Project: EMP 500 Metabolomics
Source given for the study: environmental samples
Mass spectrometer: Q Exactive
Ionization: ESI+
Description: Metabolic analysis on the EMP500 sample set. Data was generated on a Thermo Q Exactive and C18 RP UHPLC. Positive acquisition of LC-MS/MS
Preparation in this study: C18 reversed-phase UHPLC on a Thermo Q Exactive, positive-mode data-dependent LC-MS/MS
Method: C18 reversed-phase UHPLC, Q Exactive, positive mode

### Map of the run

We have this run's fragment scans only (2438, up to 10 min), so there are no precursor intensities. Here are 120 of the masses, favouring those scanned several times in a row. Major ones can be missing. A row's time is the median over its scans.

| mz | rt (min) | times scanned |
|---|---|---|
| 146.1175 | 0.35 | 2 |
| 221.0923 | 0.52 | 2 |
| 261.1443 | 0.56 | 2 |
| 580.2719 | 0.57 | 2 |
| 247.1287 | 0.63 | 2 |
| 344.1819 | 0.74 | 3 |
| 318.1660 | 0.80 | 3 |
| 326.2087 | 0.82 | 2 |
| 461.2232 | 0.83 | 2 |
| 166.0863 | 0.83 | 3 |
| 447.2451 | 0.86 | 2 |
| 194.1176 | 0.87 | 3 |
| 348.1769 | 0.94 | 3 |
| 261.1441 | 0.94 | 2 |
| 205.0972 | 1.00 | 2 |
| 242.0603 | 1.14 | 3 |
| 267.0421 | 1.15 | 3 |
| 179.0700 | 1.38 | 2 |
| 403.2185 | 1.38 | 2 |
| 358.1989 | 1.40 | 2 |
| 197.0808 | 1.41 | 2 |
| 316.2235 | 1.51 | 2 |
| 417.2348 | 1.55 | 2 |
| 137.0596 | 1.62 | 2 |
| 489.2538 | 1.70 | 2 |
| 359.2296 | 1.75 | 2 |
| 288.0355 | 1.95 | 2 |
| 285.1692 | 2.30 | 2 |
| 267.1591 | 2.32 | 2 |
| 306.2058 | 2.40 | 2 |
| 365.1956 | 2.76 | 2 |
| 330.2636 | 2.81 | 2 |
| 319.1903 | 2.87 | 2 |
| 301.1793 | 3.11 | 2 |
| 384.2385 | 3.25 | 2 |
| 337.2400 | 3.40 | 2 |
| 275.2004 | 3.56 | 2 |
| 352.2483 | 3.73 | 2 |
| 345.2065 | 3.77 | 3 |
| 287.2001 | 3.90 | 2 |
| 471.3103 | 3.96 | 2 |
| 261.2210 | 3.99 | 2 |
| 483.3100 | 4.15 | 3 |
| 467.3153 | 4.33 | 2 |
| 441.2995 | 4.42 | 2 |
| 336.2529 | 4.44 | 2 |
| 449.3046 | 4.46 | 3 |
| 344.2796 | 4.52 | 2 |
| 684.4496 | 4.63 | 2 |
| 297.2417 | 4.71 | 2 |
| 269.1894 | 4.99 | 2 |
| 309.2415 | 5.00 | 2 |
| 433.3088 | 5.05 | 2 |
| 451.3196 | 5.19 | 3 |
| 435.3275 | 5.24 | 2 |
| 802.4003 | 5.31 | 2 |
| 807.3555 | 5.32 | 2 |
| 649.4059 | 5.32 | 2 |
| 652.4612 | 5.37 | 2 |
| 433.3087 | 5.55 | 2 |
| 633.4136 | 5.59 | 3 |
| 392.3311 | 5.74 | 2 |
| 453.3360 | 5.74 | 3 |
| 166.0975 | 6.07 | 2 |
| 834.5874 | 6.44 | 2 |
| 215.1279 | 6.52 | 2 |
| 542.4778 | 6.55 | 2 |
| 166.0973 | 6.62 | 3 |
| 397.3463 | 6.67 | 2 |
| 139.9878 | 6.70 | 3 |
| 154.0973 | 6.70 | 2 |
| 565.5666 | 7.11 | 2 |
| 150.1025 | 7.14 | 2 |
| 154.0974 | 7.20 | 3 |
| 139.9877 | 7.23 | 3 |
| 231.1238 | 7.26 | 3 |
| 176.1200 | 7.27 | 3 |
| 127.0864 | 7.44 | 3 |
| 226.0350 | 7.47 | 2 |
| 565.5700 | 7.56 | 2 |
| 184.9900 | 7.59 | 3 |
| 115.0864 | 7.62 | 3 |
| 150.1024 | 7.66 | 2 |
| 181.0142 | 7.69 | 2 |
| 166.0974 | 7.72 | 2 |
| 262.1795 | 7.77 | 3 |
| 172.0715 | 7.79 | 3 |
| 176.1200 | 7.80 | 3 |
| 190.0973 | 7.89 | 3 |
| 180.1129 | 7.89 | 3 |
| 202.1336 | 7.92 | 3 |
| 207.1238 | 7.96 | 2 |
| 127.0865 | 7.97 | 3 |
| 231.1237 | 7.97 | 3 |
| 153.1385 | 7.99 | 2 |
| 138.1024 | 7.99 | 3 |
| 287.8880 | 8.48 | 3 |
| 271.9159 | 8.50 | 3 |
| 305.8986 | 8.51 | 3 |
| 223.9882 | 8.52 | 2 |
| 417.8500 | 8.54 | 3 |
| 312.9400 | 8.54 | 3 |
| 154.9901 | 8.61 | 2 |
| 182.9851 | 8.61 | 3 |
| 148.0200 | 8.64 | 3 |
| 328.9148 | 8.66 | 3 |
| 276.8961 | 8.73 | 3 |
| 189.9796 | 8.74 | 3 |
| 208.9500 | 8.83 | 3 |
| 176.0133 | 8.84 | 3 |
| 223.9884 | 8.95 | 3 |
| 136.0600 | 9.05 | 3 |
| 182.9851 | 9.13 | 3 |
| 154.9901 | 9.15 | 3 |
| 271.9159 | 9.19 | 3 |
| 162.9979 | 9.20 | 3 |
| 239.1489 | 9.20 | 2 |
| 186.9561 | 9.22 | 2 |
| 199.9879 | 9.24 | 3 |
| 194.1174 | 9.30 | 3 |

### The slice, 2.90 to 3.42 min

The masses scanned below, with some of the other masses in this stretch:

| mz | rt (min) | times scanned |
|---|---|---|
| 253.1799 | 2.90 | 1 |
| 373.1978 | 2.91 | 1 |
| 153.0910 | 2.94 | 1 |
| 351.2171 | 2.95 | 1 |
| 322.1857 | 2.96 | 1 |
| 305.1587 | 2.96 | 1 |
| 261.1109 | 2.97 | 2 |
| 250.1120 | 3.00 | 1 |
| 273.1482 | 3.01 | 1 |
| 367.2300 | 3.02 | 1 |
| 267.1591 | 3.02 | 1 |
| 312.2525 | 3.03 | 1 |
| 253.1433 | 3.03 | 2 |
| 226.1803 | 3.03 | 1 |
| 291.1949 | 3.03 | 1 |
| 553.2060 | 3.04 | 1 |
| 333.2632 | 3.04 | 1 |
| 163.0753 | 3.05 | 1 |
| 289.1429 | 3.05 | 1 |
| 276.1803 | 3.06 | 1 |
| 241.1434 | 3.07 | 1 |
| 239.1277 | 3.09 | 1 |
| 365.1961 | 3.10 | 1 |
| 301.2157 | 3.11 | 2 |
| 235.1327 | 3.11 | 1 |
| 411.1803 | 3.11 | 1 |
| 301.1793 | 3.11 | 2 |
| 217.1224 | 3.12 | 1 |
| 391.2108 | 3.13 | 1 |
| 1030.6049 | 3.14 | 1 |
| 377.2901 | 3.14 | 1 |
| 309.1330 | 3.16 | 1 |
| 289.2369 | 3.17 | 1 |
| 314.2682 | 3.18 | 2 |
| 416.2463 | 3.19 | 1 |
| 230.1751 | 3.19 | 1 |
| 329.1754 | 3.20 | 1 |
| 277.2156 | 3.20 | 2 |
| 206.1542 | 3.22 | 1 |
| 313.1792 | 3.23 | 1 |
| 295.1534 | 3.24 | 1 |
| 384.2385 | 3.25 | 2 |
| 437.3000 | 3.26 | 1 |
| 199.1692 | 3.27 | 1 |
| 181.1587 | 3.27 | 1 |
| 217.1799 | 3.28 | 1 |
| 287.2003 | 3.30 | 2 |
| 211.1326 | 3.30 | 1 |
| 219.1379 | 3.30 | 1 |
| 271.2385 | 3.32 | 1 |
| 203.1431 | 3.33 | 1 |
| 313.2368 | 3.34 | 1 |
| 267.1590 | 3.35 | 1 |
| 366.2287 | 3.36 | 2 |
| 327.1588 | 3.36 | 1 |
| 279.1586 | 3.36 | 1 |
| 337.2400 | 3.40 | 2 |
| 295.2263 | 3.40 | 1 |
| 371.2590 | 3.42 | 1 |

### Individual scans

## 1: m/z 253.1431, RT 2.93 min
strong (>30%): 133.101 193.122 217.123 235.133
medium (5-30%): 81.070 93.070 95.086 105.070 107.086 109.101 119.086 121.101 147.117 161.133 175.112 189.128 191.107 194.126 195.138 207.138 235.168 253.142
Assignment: Likely formula C14H20O4 ([M+H]+, ion C14H21O4+). (p = 0.88).
Fragment ions: 81.070: C6H9+; 93.070: C7H9+; 95.086: C7H11+; 105.070: C8H9+; 107.086: C8H11+; 109.101: C8H13+; 119.086: C9H11+; 161.133: C12H17+ loss of C2H4O4; 175.112: C12H15O+ loss of C2H6O3; 189.128: C13H17O+ loss of CH2O2 + H2O; 191.107: C12H15O2+ loss of C2H6O2; 193.122: C12H17O2+ loss of C2H4O2; 195.138: C12H19O2+ loss of C2H2O2; 207.138: C13H19O2+ loss of CH2O2; 217.123: C14H17O2+ loss of 2 H2O; 235.133: C14H19O3+ loss of H2O; 253.142: C14H21O4+ (precursor)

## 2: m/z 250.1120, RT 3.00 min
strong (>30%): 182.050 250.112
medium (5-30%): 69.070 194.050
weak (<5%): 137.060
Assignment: [M+H]+ of C11H15N5S; best candidate, uncertain: N-(3-methylbut-2-enyl)-2-methylsulfanyl-7H-purin-6-amine, CSc1nc(NCC=C(C)C)c2[nH]cnc2n1. (p = 0.64). Class: Imidazopyrimidines.
Fragment ions: 69.070: C5H9+; 182.050: C6H8N5S+ loss of C5H8; 194.050: C7H8N5S+ loss of C4H8; 250.112: C11H16N5S+ (precursor)
Structure candidates for C11H15N5S [M+H]+, most likely first: 0.64 N-(3-methylbut-2-enyl)-2-methylsulfanyl-7H-purin-6-amine, CSc1nc(NCC=C(C)C)c2[nH]cnc2n1; 0.36 other

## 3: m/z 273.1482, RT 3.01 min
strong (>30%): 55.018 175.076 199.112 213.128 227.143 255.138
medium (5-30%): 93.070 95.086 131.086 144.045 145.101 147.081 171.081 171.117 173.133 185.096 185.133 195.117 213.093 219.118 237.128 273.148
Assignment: Ion formula C17H21O3+; adduct and structure open. (p = 0.99).
Fragment ions: 55.018: C3H3O+; 93.070: C7H9+; 95.086: C7H11+; 131.086: C10H11+; 147.081: C10H11O+; 171.081: C12H11O+; 171.117: C13H15+; 173.133: C13H17+; 175.076: C11H11O2+ loss of C6H10O; 185.096: C13H13O+ loss of C4H8O2; 185.133: C14H17+ loss of C3H4O3; 195.117: C15H15+ loss of C2H6O3; 199.112: C14H15O+ loss of C3H6O2; 213.128: C15H17O+ loss of C2H4O2; 219.118: C17H15+ loss of 3 H2O; 227.143: C16H19O+ loss of CH2O2; 237.128: C17H17O+ loss of 2 H2O; 255.138: C17H19O2+ loss of H2O; 273.148: C17H21O3+ (precursor)

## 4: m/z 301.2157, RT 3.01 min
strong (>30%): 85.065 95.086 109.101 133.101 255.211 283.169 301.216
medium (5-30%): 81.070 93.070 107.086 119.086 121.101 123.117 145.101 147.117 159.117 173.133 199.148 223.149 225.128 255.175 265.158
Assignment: Mass differences fit CH2O2 to 255.211, C2H6O to 255.175. Small ions: 173.133 C13H17+, 123.117 C9H15+, 119.086 C9H11+, 109.101 C8H13+, 107.086 C8H11+, 95.086 C7H11+, 93.070 C7H9+, 85.065 C5H9O+, 81.070 C6H9+.

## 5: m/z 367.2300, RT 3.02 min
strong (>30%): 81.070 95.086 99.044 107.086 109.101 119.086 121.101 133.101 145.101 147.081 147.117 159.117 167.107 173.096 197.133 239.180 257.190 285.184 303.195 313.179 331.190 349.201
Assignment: Ranked ion formulas (unconfirmed): C21H35O3S+, score 0.21. Small ions: 119.086 C9H11+, 109.101 C8H13+, 107.086 C8H11+, 99.044 C5H7O2+, 95.086 C7H11+, 81.070 C6H9+.

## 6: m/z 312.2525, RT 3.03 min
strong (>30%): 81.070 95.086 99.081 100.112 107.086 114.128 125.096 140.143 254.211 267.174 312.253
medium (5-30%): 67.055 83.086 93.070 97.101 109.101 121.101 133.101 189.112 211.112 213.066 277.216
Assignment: Ion formula C18H34NO3+; adduct and structure open. (p = 1.00).
Fragment ions: 67.055: C5H7+; 81.070: C6H9+; 83.086: C6H11+; 93.070: C7H9+; 95.086: C7H11+; 97.101: C7H13+; 99.081: C6H11O+; 107.086: C8H11+; 109.101: C8H13+; 125.096: C8H13O+; 254.211: C15H28NO2+ loss of C3H6O; 277.216: C18H29O2+ loss of H2O + NH3; 312.253: C18H34NO3+ (precursor)

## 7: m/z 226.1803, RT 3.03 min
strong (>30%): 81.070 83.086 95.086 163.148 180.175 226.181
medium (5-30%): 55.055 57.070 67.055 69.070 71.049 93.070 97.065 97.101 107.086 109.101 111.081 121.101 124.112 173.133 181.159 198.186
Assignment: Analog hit: FA 13:1;O2 | [M+H-H2O]+ | delta -0.9840 | +HN -O. Ion formula C13H24NO2+. Probably O replaced by NH (such as acid to amide); the site is not known. The link is tentative.
Fragment ions: 55.055: C4H7+; 57.070: C4H9+; 67.055: C5H7+; 69.070: C5H9+; 71.049: C4H7O+; 81.070: C6H9+; 83.086: C6H11+; 93.070: C7H9+; 95.086: C7H11+; 97.065: C6H9O+; 97.101: C7H13+; 107.086: C8H11+; 109.101: C8H13+; 111.081: C7H11O+; 124.112: C8H14N+; 163.148: C12H19+ loss of CH5NO2; 180.175: C12H22N+ loss of CH2O2; 181.159: C12H21O+ loss of CH3NO; 226.181: C13H24NO2+ (precursor)

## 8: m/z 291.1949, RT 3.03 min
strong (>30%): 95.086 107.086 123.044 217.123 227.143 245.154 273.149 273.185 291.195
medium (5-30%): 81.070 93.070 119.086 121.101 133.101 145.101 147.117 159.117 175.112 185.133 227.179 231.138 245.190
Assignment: Ion formula C18H27O3+; adduct and structure open. (p = 1.00).
Fragment ions: 81.070: C6H9+; 93.070: C7H9+; 95.086: C7H11+; 107.086: C8H11+; 119.086: C9H11+; 123.044: C7H7O2+; 175.112: C12H15O+; 185.133: C14H17+; 217.123: C14H17O2+ loss of C4H10O; 227.143: C16H19O+; 227.179: C17H23+ loss of CH2O2 + H2O; 231.138: C15H19O2+ loss of C3H8O; 245.154: C16H21O2+ loss of C2H6O; 245.190: C17H25O+ loss of CH2O2; 273.185: C18H25O2+ loss of H2O; 291.195: C18H27O3+ (precursor)

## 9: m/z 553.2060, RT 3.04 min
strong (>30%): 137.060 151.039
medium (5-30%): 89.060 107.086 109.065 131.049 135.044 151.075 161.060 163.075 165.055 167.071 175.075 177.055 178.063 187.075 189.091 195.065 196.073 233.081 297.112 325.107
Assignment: Likely formula C30H32O10 ([M+H]+, ion C30H33O10+). (p = 0.94).
Fragment ions: 89.060: C4H9O2+; 107.086: C8H11+; 109.065: C7H9O+; 131.049: C9H7O+; 135.044: C8H7O2+; 137.060: C8H9O2+; 151.039: C8H7O3+; 151.075: C9H11O2+; 161.060: C10H9O2+; 163.075: C10H11O2+; 165.055: C9H9O3+; 167.071: C9H11O3+; 175.075: C11H11O2+; 177.055: C10H9O3+; 178.063: C10H10O3+•; 187.075: C12H11O2+; 189.091: C12H13O2+; 195.065: C10H11O4+; 233.081: C13H13O4+; 297.112: C18H17O4+; 325.107: C19H17O5+

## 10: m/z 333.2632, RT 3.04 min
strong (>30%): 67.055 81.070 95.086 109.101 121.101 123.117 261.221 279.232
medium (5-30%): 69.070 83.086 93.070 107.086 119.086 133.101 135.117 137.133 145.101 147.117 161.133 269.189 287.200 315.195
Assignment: Likely formula C18H36O5 ([M+H]+, ion C18H37O5+). (p = 0.96). Class: Fatty Acyls.
Fragment ions: 67.055: C5H7+; 69.070: C5H9+; 81.070: C6H9+; 83.086: C6H11+; 93.070: C7H9+; 95.086: C7H11+; 107.086: C8H11+; 109.101: C8H13+; 119.086: C9H11+; 123.117: C9H15+; 137.133: C10H17+; 161.133: C12H17+; 261.221: C18H29O+; 279.232: C18H31O2+ loss of 3 H2O
Structure candidates for C18H36O5 [M+H]+, most likely first: 0.05 CCCCCC(O)C(O)CC(O)CCCCCCCCC(=O)O (in silico); 0.04 9,10,13-trihydroxystearic acid, CCCCCC(O)CCC(O)C(O)CCCCCCCC(=O)O; 0.03 9,12,13-trihydroxyoctadecanoic acid, CCCCCC(O)C(O)CCC(O)CCCCCCCC(=O)O (in silico); 0.88 other

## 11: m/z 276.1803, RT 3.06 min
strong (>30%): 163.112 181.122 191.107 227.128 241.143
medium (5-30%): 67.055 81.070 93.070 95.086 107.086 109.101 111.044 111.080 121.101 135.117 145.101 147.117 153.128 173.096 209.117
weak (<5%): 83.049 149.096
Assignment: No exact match. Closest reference: 4-Oxododecanedioic acid, O=C(O)CCCCCCCC(=O)CCC(=O)O ([M+NH4]+ 262.1649), shifted by +14.0157 (+CH2). Likely C13H22O5, observed as [M+NH4]+. The link is tentative.
Fragment ions: 83.049: C5H7O+; 93.070: C7H9+; 95.086: C7H11+; 107.086: C8H11+; 109.101: C8H13+; 111.044: C6H7O2+; 111.080: C7H11O+; 149.096: C10H13O+; 153.128: C10H17O+; 163.112: C11H15O+; 173.096: C12H13O+; 181.122: C11H17O2+; 191.107: C12H15O2+; 209.117: C12H17O3+; 227.128: C12H19O4+; 241.143: C13H21O4+ loss of H2O + NH3

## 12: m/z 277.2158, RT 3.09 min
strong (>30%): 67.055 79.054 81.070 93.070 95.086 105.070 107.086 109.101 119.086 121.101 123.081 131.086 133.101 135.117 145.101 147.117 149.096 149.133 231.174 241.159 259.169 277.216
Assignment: Ion formula C18H29O2+; adduct and structure open. (p = 1.00).
Fragment ions: 67.055: C5H7+; 79.054: C6H7+; 81.070: C6H9+; 93.070: C7H9+; 95.086: C7H11+; 105.070: C8H9+; 107.086: C8H11+; 109.101: C8H13+; 119.086: C9H11+; 123.081: C8H11O+; 131.086: C10H11+; 149.096: C10H13O+; 149.133: C11H17+; 231.174: C16H23O+ loss of C2H6O; 277.216: C18H29O2+ (precursor)

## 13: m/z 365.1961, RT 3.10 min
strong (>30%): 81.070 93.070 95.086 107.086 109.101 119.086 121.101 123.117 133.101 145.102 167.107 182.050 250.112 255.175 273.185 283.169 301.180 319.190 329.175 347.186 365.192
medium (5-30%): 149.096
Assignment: Mass differences fit H2O to 347.186, 2 H2O to 329.175, CH2O2 to 319.190, CH2O2 + H2O to 301.180. Small ions: 123.117 C9H15+, 119.086 C9H11+, 109.101 C8H13+, 107.086 C8H11+, 95.086 C7H11+, 93.070 C7H9+, 81.070 C6H9+.

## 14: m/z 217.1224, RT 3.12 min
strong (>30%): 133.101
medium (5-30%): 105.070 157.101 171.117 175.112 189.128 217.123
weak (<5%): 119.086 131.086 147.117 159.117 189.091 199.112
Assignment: Ion formula C14H17O2+; adduct and structure open. (p = 1.00).
Fragment ions: 105.070: C8H9+; 119.086: C9H11+ loss of C5H6O2; 131.086: C10H11+ loss of C4H6O2; 157.101: C12H13+ loss of C2H4O2; 171.117: C13H15+ loss of CH2O2; 175.112: C12H15O+ loss of C2H2O; 189.091: C12H13O2+ loss of C2H4; 189.128: C13H17O+ loss of CO; 199.112: C14H15O+ loss of H2O; 217.123: C14H17O2+ (precursor)

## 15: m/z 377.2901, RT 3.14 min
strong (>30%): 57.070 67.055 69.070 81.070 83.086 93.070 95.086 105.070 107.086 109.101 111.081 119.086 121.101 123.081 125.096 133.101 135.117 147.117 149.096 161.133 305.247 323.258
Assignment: Ion formula C20H41O6+; adduct and structure open. (p = 1.00). Class: Fatty Acyls.
Fragment ions: 57.070: C4H9+; 67.055: C5H7+; 69.070: C5H9+; 81.070: C6H9+; 83.086: C6H11+; 93.070: C7H9+; 95.086: C7H11+; 105.070: C8H9+; 107.086: C8H11+; 109.101: C8H13+; 111.081: C7H11O+; 119.086: C9H11+; 123.081: C8H11O+; 125.096: C8H13O+; 149.096: C10H13O+; 161.133: C12H17+; 305.247: C20H33O2+; 323.258: C20H35O3+ loss of 3 H2O

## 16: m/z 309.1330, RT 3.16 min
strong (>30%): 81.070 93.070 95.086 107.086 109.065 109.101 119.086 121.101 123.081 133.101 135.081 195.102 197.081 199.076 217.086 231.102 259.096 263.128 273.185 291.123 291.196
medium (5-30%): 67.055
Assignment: Ion formula C16H21O6+; adduct and structure open. (p = 0.99).
Fragment ions: 67.055: C5H7+; 81.070: C6H9+; 93.070: C7H9+; 95.086: C7H11+; 107.086: C8H11+; 109.065: C7H9O+; 109.101: C8H13+; 119.086: C9H11+; 123.081: C8H11O+; 135.081: C9H11O+; 195.102: C11H15O3+; 197.081: C10H13O4+; 199.076: C13H11O2+; 217.086: C13H13O3+ loss of C3H8O3; 231.102: C14H15O3+ loss of C2H6O3; 259.096: C15H15O4+; 263.128: C15H19O4+ loss of CH2O2; 291.123: C16H19O5+ loss of H2O

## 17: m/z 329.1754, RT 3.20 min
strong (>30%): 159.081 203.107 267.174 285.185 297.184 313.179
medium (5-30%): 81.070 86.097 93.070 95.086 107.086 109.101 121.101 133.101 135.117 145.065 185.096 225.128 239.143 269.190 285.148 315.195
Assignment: Small ions: 109.101 C8H13+, 107.086 C8H11+, 95.086 C7H11+, 93.070 C7H9+, 86.097 C5H12N+, 81.070 C6H9+. Commonly read as 86.097 (leucine or isoleucine immonium), though other structures fit.

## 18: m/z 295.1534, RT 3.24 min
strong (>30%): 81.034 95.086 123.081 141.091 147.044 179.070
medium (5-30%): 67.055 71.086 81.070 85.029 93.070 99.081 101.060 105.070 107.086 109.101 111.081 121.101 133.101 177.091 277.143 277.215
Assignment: Ion formula C16H23O5+; adduct and structure open. (p = 0.98).
Fragment ions: 67.055: C5H7+; 71.086: C5H11+; 81.034: C5H5O+; 81.070: C6H9+; 85.029: C4H5O2+; 93.070: C7H9+; 95.086: C7H11+; 99.081: C6H11O+; 101.060: C5H9O2+; 105.070: C8H9+; 107.086: C8H11+; 109.101: C8H13+; 111.081: C7H11O+; 123.081: C8H11O+; 141.091: C8H13O2+; 147.044: C9H7O2+; 177.091: C11H13O2+; 179.070: C10H11O3+; 277.143: C16H21O4+ loss of H2O

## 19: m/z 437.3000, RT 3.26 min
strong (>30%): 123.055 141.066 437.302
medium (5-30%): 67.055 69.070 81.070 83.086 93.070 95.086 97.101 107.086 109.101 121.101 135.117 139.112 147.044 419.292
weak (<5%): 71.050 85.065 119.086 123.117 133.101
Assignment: Likely formula C24H40N2O5 ([M+H]+, ion C24H41N2O5+). (p = 0.74).
Fragment ions: 67.055: C5H7+; 69.070: C5H9+; 71.050: C4H7O+; 81.070: C6H9+; 83.086: C6H11+; 85.065: C5H9O+; 93.070: C7H9+; 95.086: C7H11+; 97.101: C7H13+; 107.086: C8H11+; 109.101: C8H13+; 119.086: C9H11+; 123.055: C6H7N2O+; 123.117: C9H15+; 139.112: C9H15O+; 141.066: C6H9N2O2+; 147.044: C9H7O2+; 419.292: C24H39N2O4+ loss of H2O; 437.302: C24H41N2O5+ (precursor)

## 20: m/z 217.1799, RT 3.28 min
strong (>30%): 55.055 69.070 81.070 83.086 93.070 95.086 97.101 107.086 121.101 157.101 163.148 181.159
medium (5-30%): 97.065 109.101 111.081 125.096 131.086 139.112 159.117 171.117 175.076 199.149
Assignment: Likely formula C12H24O3 ([M+H]+, ion C12H25O3+). (p = 0.95). Class: Fatty Acyls.
Fragment ions: 55.055: C4H7+; 69.070: C5H9+; 81.070: C6H9+; 83.086: C6H11+; 93.070: C7H9+; 95.086: C7H11+; 97.065: C6H9O+; 97.101: C7H13+; 107.086: C8H11+; 109.101: C8H13+; 111.081: C7H11O+; 139.112: C9H15O+; 163.148: C12H19+ loss of 3 H2O; 181.159: C12H21O+ loss of 2 H2O

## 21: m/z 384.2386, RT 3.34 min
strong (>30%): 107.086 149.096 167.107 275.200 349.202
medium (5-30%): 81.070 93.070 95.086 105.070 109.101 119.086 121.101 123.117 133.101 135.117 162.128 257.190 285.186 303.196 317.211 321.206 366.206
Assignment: Ion formula C20H34NO6+; adduct and structure open. A better scan would help confirm this. (p = 0.95).
Fragment ions: 81.070: C6H9+; 93.070: C7H9+; 95.086: C7H11+; 105.070: C8H9+; 107.086: C8H11+; 109.101: C8H13+; 119.086: C9H11+; 123.117: C9H15+; 149.096: C10H13O+; 162.128: C11H16N+; 167.107: C10H15O2+; 257.190: C18H25O+; 275.200: C18H27O2+; 285.186: C19H25O2+; 303.196: C19H27O3+; 321.206: C19H29O4+ loss of CH5NO2; 349.202: C20H29O5+ loss of H2O + NH3; 366.206: C20H30O6+•

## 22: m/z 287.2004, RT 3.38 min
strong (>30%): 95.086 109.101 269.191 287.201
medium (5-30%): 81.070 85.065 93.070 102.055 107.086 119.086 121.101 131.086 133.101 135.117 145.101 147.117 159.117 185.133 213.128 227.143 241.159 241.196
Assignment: Ion formula C19H27O2+; adduct and structure open. (p = 1.00).
Fragment ions: 81.070: C6H9+; 85.065: C5H9O+; 93.070: C7H9+; 95.086: C7H11+; 107.086: C8H11+; 109.101: C8H13+; 119.086: C9H11+; 131.086: C10H11+; 185.133: C14H17+; 213.128: C15H17O+ loss of C4H10O; 227.143: C16H19O+ loss of C3H8O; 241.159: C17H21O+ loss of C2H6O; 241.196: C18H25+ loss of CH2O2; 269.191: C19H25O+ loss of H2O; 287.201: C19H27O2+ (precursor)

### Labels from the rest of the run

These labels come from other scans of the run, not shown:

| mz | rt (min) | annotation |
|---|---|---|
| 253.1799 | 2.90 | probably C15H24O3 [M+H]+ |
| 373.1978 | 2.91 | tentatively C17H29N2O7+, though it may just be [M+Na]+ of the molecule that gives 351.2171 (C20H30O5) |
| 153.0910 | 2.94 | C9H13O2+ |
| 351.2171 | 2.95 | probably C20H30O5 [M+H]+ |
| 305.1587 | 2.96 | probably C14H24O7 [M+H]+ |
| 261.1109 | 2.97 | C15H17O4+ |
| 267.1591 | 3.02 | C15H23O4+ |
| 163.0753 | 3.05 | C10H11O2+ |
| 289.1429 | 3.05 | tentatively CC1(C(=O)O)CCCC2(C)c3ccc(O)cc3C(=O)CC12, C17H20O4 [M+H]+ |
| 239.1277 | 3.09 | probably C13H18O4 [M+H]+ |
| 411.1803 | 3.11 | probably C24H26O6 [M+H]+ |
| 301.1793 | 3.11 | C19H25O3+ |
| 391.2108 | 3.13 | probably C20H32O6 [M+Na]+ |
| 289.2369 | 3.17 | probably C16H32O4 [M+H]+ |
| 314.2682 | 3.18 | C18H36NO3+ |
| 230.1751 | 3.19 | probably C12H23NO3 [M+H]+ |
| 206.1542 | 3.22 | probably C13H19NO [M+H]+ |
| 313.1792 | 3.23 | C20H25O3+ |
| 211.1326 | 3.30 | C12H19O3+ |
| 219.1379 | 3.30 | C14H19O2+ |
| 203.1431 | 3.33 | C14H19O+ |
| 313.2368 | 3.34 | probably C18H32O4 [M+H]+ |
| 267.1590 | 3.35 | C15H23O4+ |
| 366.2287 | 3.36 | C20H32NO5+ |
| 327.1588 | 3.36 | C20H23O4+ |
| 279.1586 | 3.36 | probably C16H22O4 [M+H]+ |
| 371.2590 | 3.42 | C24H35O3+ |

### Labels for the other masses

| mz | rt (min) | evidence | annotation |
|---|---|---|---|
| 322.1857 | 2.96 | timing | probably [M+NH4]+ of the molecule that gives 305.1587 (C14H24O7) |
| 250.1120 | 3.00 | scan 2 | tentatively N-(3-methylbut-2-enyl)-2-methylsulfanyl-7H-purin-6-amine, C11H15N5S [M+H]+ |
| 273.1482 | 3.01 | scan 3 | C17H21O3+ |
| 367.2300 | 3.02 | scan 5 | no label |
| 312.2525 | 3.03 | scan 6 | C18H34NO3+ |
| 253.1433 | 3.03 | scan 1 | probably C14H20O4 [M+H]+ |
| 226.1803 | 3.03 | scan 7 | C13H24NO2+ |
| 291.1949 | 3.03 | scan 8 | C18H27O3+ |
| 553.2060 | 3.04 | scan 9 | probably C30H32O10 [M+H]+ |
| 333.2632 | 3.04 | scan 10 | probably C18H36O5 [M+H]+ |
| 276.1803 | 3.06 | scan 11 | probably C13H22O5 [M+NH4]+ |
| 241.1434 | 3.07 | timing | probably [M+H-H2O]+ of the molecule that gives 276.1803 (C13H22O5) |
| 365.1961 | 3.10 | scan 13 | no label |
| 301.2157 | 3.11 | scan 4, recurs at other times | no label (perhaps background, or a peak's tail) |
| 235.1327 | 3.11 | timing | probably [M+H-H2O]+ of the molecule that gives 253.1433 (C14H20O4) |
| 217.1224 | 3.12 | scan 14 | C14H17O2+ |
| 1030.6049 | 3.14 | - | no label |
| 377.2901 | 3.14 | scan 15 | C20H41O6+ |
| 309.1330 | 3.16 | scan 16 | C16H21O6+ |
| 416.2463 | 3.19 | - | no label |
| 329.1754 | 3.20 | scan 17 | no label |
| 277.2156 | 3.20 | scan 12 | C18H29O2+ |
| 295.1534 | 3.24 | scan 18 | C16H23O5+ |
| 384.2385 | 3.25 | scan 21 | probably C20H34NO6+ |
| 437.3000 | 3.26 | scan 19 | probably C24H40N2O5 [M+H]+ |
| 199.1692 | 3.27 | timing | probably [M+H-H2O]+ of the molecule that gives 217.1799 (C12H24O3) |
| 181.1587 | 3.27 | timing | probably [M+H-2H2O]+ of the molecule that gives 217.1799 (C12H24O3) |
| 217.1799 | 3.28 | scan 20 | probably C12H24O3 [M+H]+ |
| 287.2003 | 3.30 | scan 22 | C19H27O2+ |
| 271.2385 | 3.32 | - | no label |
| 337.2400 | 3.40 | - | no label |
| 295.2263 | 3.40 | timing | probably [M+H-H2O]+ of the molecule that gives 313.2368 (C18H32O4) |

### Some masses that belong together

- At 2.96 min, 2 masses probably come from one molecule, C14H24O7: 305.1587 [M+H]+ and 322.1857 [M+NH4]+.
- At 3.03 min, 2 masses probably come from one molecule, C14H20O4: 253.1433 [M+H]+ and 235.1327 [M+H-H2O]+.
- At 3.06 min, 2 masses probably come from one molecule, C13H22O5: 276.1803 [M+NH4]+ and 241.1434 [M+H-H2O]+.
- At 3.28 min, 3 masses probably come from one molecule, C12H24O3: 217.1799 [M+H]+, 199.1692 [M+H-H2O]+ and 181.1587 [M+H-2H2O]+.
- At 3.34 min, 2 masses probably come from one molecule, C18H32O4: 313.2368 [M+H]+ and 295.2263 [M+H-H2O]+.